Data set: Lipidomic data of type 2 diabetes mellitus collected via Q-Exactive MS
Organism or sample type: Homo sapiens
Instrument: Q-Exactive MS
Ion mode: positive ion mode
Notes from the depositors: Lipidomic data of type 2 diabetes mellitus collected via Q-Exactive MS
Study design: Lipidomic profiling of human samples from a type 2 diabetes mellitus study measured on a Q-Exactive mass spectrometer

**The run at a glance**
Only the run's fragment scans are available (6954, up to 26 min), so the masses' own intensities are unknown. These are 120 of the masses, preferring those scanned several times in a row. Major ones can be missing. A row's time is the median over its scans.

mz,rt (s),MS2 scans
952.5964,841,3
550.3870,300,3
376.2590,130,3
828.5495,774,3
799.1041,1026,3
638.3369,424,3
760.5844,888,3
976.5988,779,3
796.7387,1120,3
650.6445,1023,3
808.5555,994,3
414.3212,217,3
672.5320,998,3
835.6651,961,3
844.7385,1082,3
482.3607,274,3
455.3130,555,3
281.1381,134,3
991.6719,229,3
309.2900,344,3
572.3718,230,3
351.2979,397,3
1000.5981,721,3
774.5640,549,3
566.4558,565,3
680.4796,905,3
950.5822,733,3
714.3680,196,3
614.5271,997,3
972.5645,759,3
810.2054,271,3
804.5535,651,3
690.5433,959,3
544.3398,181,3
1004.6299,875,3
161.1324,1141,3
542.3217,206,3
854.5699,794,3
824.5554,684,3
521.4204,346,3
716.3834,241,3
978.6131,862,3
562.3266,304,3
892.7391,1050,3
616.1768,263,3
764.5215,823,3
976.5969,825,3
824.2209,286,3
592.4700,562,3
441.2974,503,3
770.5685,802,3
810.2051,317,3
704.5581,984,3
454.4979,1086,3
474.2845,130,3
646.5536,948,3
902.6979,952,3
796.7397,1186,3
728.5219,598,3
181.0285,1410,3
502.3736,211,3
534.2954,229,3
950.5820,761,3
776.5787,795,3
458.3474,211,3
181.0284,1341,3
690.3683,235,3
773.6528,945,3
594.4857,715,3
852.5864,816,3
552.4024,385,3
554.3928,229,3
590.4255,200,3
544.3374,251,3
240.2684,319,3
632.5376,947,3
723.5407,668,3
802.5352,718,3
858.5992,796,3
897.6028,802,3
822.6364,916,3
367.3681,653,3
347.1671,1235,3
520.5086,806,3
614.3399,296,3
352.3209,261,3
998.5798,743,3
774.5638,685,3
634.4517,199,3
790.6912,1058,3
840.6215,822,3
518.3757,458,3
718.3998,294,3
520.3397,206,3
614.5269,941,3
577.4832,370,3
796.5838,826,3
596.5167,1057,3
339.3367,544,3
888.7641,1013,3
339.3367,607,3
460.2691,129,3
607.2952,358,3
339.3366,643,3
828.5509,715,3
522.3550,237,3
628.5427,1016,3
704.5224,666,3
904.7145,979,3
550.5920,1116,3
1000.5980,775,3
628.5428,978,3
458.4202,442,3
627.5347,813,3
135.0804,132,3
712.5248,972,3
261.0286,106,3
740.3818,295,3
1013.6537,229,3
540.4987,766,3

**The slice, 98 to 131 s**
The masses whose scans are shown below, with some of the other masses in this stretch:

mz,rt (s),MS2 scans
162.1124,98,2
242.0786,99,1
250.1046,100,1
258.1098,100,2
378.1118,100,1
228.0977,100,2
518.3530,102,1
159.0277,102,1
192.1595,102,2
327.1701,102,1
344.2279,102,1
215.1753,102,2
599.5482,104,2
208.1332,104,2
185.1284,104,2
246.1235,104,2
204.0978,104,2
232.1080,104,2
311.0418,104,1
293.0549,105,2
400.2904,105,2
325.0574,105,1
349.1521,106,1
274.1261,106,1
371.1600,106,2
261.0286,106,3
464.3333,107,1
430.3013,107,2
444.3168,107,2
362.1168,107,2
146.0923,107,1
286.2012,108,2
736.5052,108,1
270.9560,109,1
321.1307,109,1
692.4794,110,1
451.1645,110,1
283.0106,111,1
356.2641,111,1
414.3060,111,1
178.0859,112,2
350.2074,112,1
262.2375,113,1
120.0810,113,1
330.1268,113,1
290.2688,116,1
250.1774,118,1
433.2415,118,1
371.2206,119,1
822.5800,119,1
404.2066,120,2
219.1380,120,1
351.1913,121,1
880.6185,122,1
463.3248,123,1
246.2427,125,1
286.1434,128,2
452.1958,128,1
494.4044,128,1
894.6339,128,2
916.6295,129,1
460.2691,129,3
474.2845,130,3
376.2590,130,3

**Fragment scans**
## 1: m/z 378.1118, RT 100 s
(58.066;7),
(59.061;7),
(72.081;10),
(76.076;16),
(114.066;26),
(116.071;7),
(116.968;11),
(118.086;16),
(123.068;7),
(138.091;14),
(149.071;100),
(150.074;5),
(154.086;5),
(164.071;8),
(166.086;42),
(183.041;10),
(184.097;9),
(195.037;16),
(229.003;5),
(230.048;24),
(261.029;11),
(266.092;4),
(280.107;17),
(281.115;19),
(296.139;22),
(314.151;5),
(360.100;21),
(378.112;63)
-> Ion C17H20N3O5S+, likely [M+H]+ of C17H19N3O5S; structure open. Confidence 0.71.
Candidates for C17H19N3O5S [M+H]+, with the chance of each: COc1ccc2nc(S(=O)(=O)Cc3ncc(CO)c(OC)c3C)[nH]c2c1 (0.15); COc1ccc2nc(S(=O)Cc3ncc(CO)c(OC)c3CO)[nH]c2c1 (in silico) (0.03); COc1ccc2nc(S(=O)Cc3c(CO)c(OC)c(C)c[n+]3[O-])[nH]c2c1 (in silico) (0.03); not listed (0.79)
Peak formulas, by exact mass: 378.112 = precursor; 314.151 = C17H20N3O3+; 281.115 = C13H17N2O5+; 266.092 = C15H12N3O2+; 184.097 = C9H14NO3+; 183.041 = C7H7N2O4+; 166.086 = C9H12NO2+; 164.071 = C9H10NO2+; 154.086 = C8H12NO2+; 149.071 = C8H9N2O+; 138.091 = C8H12NO+; 118.086 = C5H12NO2+; 114.066 = C4H8N3O+; 76.076 = C3H10NO+; 72.081 = C4H10N+; 59.061 = C2H7N2+; 58.066 = C3H8N+

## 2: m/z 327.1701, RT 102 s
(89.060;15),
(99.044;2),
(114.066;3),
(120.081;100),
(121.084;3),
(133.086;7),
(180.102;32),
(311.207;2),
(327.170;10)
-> [M+H]+ of C19H22N2O3; probably COC(=O)C(Cc1ccccc1)NC(=O)C(N)Cc1ccccc1 or a near isomer. Confidence 0.77. Likely class: Carboxylic acids and derivatives.
Peak formulas, by exact mass: 327.170 = precursor; 180.102 = C10H14NO2+; 120.081 = C8H10N+

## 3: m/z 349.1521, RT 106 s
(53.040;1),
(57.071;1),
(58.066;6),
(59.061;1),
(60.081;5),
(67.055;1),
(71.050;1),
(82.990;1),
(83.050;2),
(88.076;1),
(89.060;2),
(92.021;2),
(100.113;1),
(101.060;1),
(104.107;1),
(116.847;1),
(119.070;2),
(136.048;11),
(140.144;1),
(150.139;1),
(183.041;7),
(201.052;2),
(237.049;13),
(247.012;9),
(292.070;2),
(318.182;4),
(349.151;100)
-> Comes out with scan 2, and together they fit one molecule, C19H22N2O3, as [M+H]+ there and [M+Na]+ here. From this scan alone: By mass alone: 140.144 C9H18N+, 119.070 C5H11O3+, 104.107 C5H14NO+, 101.060 C5H9O2+, 100.113 C6H14N+, 89.060 C4H9O2+, 88.076 C4H10NO+, 83.050 C5H7O+, 71.050 C4H7O+, 67.055 C5H7+, 60.081 C3H10N+.

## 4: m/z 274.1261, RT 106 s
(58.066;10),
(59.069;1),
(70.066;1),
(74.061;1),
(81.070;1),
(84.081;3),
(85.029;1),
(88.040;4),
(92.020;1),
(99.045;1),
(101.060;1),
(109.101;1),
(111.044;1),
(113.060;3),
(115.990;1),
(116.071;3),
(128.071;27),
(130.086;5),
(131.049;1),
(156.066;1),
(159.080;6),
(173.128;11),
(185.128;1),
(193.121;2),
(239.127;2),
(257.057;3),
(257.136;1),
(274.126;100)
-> Ion formula probably C10H21NNaO6+. This ion alone may not settle the call. Confidence 0.65.
Peak formulas, by exact mass: 274.126 = precursor; 130.086 = C6H12NO2+; 128.071 = C6H10NO2+; 116.071 = C5H10NO2+; 113.060 = C6H9O2+; 88.040 = C3H6NO2+; 84.081 = C5H10N+; 81.070 = C6H9+; 74.061 = C3H8NO+; 70.066 = C4H8N+; 58.066 = C3H8N+

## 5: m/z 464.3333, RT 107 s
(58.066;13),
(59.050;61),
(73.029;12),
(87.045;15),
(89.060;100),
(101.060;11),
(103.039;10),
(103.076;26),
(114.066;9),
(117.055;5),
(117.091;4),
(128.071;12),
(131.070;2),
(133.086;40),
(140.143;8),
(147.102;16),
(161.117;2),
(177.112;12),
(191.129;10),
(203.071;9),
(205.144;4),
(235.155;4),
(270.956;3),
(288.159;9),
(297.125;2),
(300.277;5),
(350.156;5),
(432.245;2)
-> By mass alone: 147.102 C7H15O3+, 133.086 C6H13O3+, 128.071 C6H10NO2+, 114.066 C4H8N3O+, 103.076 C5H11O2+, 103.039 C4H7O3+, 101.060 C5H9O2+, 89.060 C4H9O2+, 87.045 C4H7O2+, 73.029 C3H5O2+.

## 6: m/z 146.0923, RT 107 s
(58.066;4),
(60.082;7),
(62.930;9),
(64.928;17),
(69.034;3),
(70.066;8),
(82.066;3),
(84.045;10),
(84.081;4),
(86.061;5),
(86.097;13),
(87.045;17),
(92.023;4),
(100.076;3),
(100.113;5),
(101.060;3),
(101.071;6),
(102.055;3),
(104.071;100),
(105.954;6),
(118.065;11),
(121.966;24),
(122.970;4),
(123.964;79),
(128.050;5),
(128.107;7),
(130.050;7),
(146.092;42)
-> Ion formula probably C5H12N3O2+. This ion alone may not settle the call.

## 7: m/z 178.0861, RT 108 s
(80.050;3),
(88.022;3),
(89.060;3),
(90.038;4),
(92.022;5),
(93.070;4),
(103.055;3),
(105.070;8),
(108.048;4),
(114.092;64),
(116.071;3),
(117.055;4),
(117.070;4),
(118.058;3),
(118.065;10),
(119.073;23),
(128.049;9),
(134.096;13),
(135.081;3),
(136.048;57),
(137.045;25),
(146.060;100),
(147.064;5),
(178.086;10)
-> Ion formula C10H12NO2+; adduct and structure open.

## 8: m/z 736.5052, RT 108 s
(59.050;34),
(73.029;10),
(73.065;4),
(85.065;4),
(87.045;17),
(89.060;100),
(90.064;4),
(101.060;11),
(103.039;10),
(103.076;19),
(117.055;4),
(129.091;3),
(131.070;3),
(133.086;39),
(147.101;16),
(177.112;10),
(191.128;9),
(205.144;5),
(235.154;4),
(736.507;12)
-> By mass alone: 133.086 C6H13O3+, 103.076 C5H11O2+, 103.039 C4H7O3+, 101.060 C5H9O2+, 89.060 C4H9O2+, 87.045 C4H7O2+, 73.029 C3H5O2+.

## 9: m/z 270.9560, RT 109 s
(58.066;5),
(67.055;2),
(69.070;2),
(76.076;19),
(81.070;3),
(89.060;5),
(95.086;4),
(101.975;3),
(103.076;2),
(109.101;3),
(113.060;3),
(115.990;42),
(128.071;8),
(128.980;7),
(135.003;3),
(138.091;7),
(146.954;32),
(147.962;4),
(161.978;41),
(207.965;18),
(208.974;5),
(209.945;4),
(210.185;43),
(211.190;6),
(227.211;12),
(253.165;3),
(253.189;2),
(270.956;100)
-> By mass alone: 67.055 C5H7+.

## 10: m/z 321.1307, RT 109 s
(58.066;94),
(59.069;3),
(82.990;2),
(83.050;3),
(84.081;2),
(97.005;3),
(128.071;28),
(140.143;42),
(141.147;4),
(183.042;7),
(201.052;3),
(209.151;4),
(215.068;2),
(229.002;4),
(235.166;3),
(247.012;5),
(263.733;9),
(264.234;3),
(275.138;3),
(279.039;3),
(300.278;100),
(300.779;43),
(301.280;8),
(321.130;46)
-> Ion formula C12H26KO7+; adduct and structure open. This ion alone may not settle the call. Some main peaks are unassigned, so the spectrum may be mixed.

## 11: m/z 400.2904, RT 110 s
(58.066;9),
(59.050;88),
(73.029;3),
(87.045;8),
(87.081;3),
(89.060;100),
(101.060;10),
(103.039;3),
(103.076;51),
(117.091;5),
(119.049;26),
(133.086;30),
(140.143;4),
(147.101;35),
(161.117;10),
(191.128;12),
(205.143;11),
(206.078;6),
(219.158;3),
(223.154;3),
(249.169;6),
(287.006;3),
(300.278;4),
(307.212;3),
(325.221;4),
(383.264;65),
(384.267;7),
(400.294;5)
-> Ion C18H42NO8+, likely [M+NH4]+ of C18H38O8; structure open. Confidence 0.81. Likely class: Organooxygen compounds.
Peak formulas, by exact mass: 400.294 = precursor; 383.264 = C18H39O8+; 205.143 = C10H21O4+; 191.128 = C9H19O4+; 161.117 = C8H17O3+; 147.101 = C7H15O3+; 133.086 = C6H13O3+; 119.049 = C8H7O+; 117.091 = C6H13O2+; 103.076 = C5H11O2+; 101.060 = C5H9O2+; 89.060 = C4H9O2+; 87.045 = C4H7O2+; 59.050 = C3H7O+

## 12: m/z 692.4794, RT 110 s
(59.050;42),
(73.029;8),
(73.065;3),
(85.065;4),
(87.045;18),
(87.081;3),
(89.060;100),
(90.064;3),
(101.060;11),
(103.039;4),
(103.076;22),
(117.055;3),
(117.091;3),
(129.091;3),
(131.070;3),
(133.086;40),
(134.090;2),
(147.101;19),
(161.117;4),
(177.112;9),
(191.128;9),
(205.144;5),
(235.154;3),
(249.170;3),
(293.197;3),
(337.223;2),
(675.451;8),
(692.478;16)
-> Ion C32H70NO14+, likely [M+NH4]+ of C32H66O14; structure open. Confidence 0.79. Likely class: Organooxygen compounds.
Peak formulas, by exact mass: 692.478 = precursor; 205.144 = C10H21O4+; 191.128 = C9H19O4+; 177.112 = C8H17O4+; 147.101 = C7H15O3+; 133.086 = C6H13O3+; 103.076 = C5H11O2+; 101.060 = C5H9O2+; 89.060 = C4H9O2+; 87.045 = C4H7O2+; 73.029 = C3H5O2+; 59.050 = C3H7O+

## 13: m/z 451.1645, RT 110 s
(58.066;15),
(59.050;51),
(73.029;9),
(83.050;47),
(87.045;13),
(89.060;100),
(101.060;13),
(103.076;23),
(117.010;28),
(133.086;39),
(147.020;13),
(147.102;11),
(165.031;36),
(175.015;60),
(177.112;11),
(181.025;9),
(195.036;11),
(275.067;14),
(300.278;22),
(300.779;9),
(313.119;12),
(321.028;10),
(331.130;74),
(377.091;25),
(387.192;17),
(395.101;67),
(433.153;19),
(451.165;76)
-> By mass alone: 147.102 C7H15O3+, 133.086 C6H13O3+, 103.076 C5H11O2+, 101.060 C5H9O2+, 89.060 C4H9O2+, 87.045 C4H7O2+, 83.050 C5H7O+, 73.029 C3H5O2+.

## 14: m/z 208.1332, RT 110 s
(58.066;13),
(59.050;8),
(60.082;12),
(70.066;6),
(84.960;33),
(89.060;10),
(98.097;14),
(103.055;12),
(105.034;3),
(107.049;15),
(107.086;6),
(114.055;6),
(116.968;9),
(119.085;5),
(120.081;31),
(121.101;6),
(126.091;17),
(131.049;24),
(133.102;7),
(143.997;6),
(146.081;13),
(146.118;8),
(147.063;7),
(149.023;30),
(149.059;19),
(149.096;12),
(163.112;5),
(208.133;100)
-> Ion formula probably C12H18NO2+. Confidence 0.80.
Peak formulas, by exact mass: 208.133 = precursor; 163.112 = C11H15O+; 149.096 = C10H13O+; 149.059 = C9H9O2+; 133.102 = C10H13+; 131.049 = C9H7O+; 126.091 = C7H12NO+; 121.101 = C9H13+; 120.081 = C8H10N+; 119.085 = C9H11+; 114.055 = C5H8NO2+; 107.086 = C8H11+; 107.049 = C7H7O+; 105.034 = C7H5O+; 103.055 = C8H7+; 98.097 = C6H12N+; 70.066 = C4H8N+; 60.082 = C3H10N+; 59.050 = C3H7O+; 58.066 = C3H8N+

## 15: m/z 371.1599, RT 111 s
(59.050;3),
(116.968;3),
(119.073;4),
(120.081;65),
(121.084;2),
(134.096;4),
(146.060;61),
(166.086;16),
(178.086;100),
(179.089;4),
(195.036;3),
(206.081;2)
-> [M+H]+ of C20H22N2O5; probably COC(=O)NC(Cc1ccccc1)C(=O)NC(Cc1ccccc1)C(=O)O or a near isomer. Confidence 0.76. Likely class: Carboxylic acids and derivatives.
Peak formulas, by exact mass: 178.086 = C10H12NO2+; 166.086 = C9H12NO2+; 146.060 = C9H8NO+; 134.096 = C9H12N+; 120.081 = C8H10N+

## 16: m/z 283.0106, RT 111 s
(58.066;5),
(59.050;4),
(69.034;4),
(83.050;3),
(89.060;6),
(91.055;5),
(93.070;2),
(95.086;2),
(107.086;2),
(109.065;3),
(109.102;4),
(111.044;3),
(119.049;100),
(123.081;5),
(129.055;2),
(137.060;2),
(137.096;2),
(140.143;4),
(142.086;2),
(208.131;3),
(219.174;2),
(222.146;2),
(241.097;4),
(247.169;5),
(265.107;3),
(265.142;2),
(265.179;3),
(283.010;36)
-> By mass alone: 89.060 C4H9O2+.

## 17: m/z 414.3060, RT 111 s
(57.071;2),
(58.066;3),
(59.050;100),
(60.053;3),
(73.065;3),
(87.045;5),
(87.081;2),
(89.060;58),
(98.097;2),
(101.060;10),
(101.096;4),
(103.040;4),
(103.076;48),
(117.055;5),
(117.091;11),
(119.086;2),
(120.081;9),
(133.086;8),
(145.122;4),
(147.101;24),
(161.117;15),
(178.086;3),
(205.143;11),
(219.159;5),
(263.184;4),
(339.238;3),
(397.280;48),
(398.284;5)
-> Ion C19H44NO8+, likely [M+NH4]+ of C19H40O8; structure open. Confidence 0.88. Likely class: Organooxygen compounds.
Candidates for C19H40O8 [M+NH4]+, with the chance of each: CCCCOCCOCCOCCOCCOCCOCCOCCOC (0.23); not listed (0.77)
Peak formulas, by exact mass: 397.280 = C19H41O8+; 205.143 = C10H21O4+; 161.117 = C8H17O3+; 147.101 = C7H15O3+; 145.122 = C8H17O2+; 133.086 = C6H13O3+; 117.091 = C6H13O2+; 117.055 = C5H9O3+; 103.076 = C5H11O2+; 101.060 = C5H9O2+; 89.060 = C4H9O2+; 87.045 = C4H7O2+; 59.050 = C3H7O+

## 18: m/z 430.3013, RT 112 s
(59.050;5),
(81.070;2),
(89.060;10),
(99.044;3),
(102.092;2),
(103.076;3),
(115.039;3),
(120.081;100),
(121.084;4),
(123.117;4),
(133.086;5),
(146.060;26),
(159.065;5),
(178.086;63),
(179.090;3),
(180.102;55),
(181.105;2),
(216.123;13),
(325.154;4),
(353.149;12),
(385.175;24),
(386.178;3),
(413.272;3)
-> Ion formula probably C19H44NO9+. Confidence 0.79. Likely class: Organooxygen compounds. This scan alone may not settle the call.
Peak formulas, by exact mass: 216.123 = C10H18NO4+; 180.102 = C10H14NO2+; 178.086 = C10H12NO2+; 159.065 = C7H11O4+; 133.086 = C6H13O3+; 123.117 = C9H15+; 89.060 = C4H9O2+; 59.050 = C3H7O+

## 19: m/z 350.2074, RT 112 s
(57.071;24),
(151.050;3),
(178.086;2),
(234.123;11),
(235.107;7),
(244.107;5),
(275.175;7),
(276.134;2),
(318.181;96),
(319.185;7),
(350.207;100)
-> Ion C18H28N3O4+, likely [M+H]+ of C18H27N3O4; structure open.

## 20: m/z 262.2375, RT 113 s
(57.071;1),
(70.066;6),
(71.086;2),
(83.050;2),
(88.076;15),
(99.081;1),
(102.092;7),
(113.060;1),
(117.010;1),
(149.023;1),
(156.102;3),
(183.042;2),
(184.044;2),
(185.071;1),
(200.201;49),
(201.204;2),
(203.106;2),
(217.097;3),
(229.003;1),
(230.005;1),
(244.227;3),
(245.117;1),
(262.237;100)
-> Tentatively 2-[2-(2-hydroxyethoxy)ethyl-octylamino]ethanol, CCCCCCCCN(CCO)CCOCCO (C14H31NO3, [M+H]+). Confidence 0.69. Likely class: Organonitrogen compounds.
Candidates for C14H31NO3 [M+H]+, with the chance of each: 2-[2-(2-hydroxyethoxy)ethyl-octylamino]ethanol, CCCCCCCCN(CCO)CCOCCO (0.69); not listed (0.31)
Peak formulas, by exact mass: 262.237 = precursor; 200.201 = C12H26NO+; 102.092 = C5H12NO+; 88.076 = C4H10NO+; 71.086 = C5H11+; 70.066 = C4H8N+

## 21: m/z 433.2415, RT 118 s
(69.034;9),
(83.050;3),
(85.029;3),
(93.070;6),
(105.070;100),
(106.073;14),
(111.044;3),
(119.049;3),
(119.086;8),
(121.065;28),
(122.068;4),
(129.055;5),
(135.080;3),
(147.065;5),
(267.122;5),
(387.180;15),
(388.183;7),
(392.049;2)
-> Ion C24H34NO6+, likely [M+NH4]+ of C24H30O6; structure open. What was isolated is the M+1 isotope of that ion. Confidence 0.87.

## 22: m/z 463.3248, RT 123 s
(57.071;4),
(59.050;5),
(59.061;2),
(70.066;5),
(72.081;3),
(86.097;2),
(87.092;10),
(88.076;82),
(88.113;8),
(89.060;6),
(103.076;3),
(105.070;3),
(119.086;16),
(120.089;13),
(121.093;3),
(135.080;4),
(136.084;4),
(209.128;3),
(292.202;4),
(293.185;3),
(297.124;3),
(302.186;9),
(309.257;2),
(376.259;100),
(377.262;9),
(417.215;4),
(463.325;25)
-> By mass alone: 119.086 C9H11+, 89.060 C4H9O2+, 88.113 C5H14N+, 88.076 C4H10NO+, 87.092 C4H11N2+, 70.066 C4H8N+.

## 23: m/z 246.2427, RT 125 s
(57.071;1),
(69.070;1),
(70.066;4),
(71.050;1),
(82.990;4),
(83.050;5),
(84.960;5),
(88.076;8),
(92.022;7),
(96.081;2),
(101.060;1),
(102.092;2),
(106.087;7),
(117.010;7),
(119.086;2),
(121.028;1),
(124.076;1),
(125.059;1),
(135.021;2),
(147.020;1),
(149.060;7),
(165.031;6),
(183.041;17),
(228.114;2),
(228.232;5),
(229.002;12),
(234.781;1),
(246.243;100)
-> Ion formula probably C14H32NO2+.

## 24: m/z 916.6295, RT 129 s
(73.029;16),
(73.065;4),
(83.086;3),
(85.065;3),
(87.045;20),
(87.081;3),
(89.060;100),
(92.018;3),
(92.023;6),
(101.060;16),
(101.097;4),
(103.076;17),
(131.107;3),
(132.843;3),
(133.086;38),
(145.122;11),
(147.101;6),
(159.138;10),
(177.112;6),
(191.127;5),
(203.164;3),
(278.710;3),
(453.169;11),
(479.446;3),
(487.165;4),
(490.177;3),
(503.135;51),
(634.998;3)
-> By mass alone: 159.138 C9H19O2+, 145.122 C8H17O2+, 133.086 C6H13O3+, 103.076 C5H11O2+, 101.060 C5H9O2+, 89.060 C4H9O2+, 87.045 C4H7O2+, 73.029 C3H5O2+.

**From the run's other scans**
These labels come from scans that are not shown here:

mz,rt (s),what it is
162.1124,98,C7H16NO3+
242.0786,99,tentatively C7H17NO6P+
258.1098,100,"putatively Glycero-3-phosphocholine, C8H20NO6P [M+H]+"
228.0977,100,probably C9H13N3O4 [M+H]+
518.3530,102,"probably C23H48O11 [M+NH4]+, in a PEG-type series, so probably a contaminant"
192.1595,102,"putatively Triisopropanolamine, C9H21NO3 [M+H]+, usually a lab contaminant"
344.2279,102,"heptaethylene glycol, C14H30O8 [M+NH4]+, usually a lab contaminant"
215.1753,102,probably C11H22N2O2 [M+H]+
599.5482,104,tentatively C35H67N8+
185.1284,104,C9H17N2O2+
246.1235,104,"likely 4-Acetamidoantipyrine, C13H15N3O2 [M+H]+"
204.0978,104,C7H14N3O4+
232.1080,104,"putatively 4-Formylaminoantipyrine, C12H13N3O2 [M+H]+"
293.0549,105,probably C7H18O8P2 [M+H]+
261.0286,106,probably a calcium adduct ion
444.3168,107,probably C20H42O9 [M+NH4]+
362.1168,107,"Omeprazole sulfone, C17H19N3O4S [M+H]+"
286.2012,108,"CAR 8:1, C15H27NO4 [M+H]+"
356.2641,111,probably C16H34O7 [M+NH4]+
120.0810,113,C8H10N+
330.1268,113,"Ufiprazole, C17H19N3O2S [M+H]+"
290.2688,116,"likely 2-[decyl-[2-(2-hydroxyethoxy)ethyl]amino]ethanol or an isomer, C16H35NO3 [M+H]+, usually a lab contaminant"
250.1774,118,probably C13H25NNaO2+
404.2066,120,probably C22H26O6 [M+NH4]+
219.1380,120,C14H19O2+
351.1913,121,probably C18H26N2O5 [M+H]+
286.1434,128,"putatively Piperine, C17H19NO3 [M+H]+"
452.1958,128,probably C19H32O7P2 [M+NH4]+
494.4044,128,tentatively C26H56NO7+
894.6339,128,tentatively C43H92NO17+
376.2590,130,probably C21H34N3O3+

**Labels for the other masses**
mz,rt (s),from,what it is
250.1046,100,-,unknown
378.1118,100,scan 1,probably C17H19N3O5S [M+H]+
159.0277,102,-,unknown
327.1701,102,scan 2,"likely COC(=O)C(Cc1ccccc1)NC(=O)C(N)Cc1ccccc1 or an isomer, C19H22N2O3 [M+H]+"
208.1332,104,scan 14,tentatively C12H18NO2+
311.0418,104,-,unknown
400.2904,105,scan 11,probably C18H38O8 [M+NH4]+
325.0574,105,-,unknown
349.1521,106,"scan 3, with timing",probably [M+Na]+ of the molecule that gives 327.1701 (likely COC(=O)C(Cc1ccccc1)NC(=O)C(N)Cc1ccccc1 or an isomer)
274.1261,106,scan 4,tentatively C10H21NNaO6+
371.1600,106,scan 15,"likely COC(=O)NC(Cc1ccccc1)C(=O)NC(Cc1ccccc1)C(=O)O or an isomer, C20H22N2O5 [M+H]+"
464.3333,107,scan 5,unknown
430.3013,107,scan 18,"tentatively C19H44NO9+, in a PEG-type series, so probably a contaminant"
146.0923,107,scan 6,tentatively C5H12N3O2+
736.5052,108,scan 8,unknown
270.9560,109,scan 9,unknown
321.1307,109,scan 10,probably C12H26KO7+ (the spectrum may be mixed)
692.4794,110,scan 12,probably C32H66O14 [M+NH4]+
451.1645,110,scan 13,unknown
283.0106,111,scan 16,unknown
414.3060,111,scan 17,probably C19H40O8 [M+NH4]+
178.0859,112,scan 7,probably C10H12NO2+
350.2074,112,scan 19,probably C18H27N3O4 [M+H]+
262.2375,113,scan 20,"tentatively 2-[2-(2-hydroxyethoxy)ethyl-octylamino]ethanol, C14H31NO3 [M+H]+, usually a lab contaminant"
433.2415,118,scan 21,perhaps an isotope peak of C24H34NO6+
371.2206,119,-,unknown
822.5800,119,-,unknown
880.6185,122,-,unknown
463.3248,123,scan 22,unknown
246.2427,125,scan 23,tentatively C14H32NO2+
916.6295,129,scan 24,unknown
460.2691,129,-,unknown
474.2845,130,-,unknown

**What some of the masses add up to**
- At 102 s, 2 masses probably come from one molecule, likely COC(=O)C(Cc1ccccc1)NC(=O)C(N)Cc1ccccc1 or an isomer (C19H22N2O3): 327.1701 [M+H]+ and 349.1521 [M+Na]+.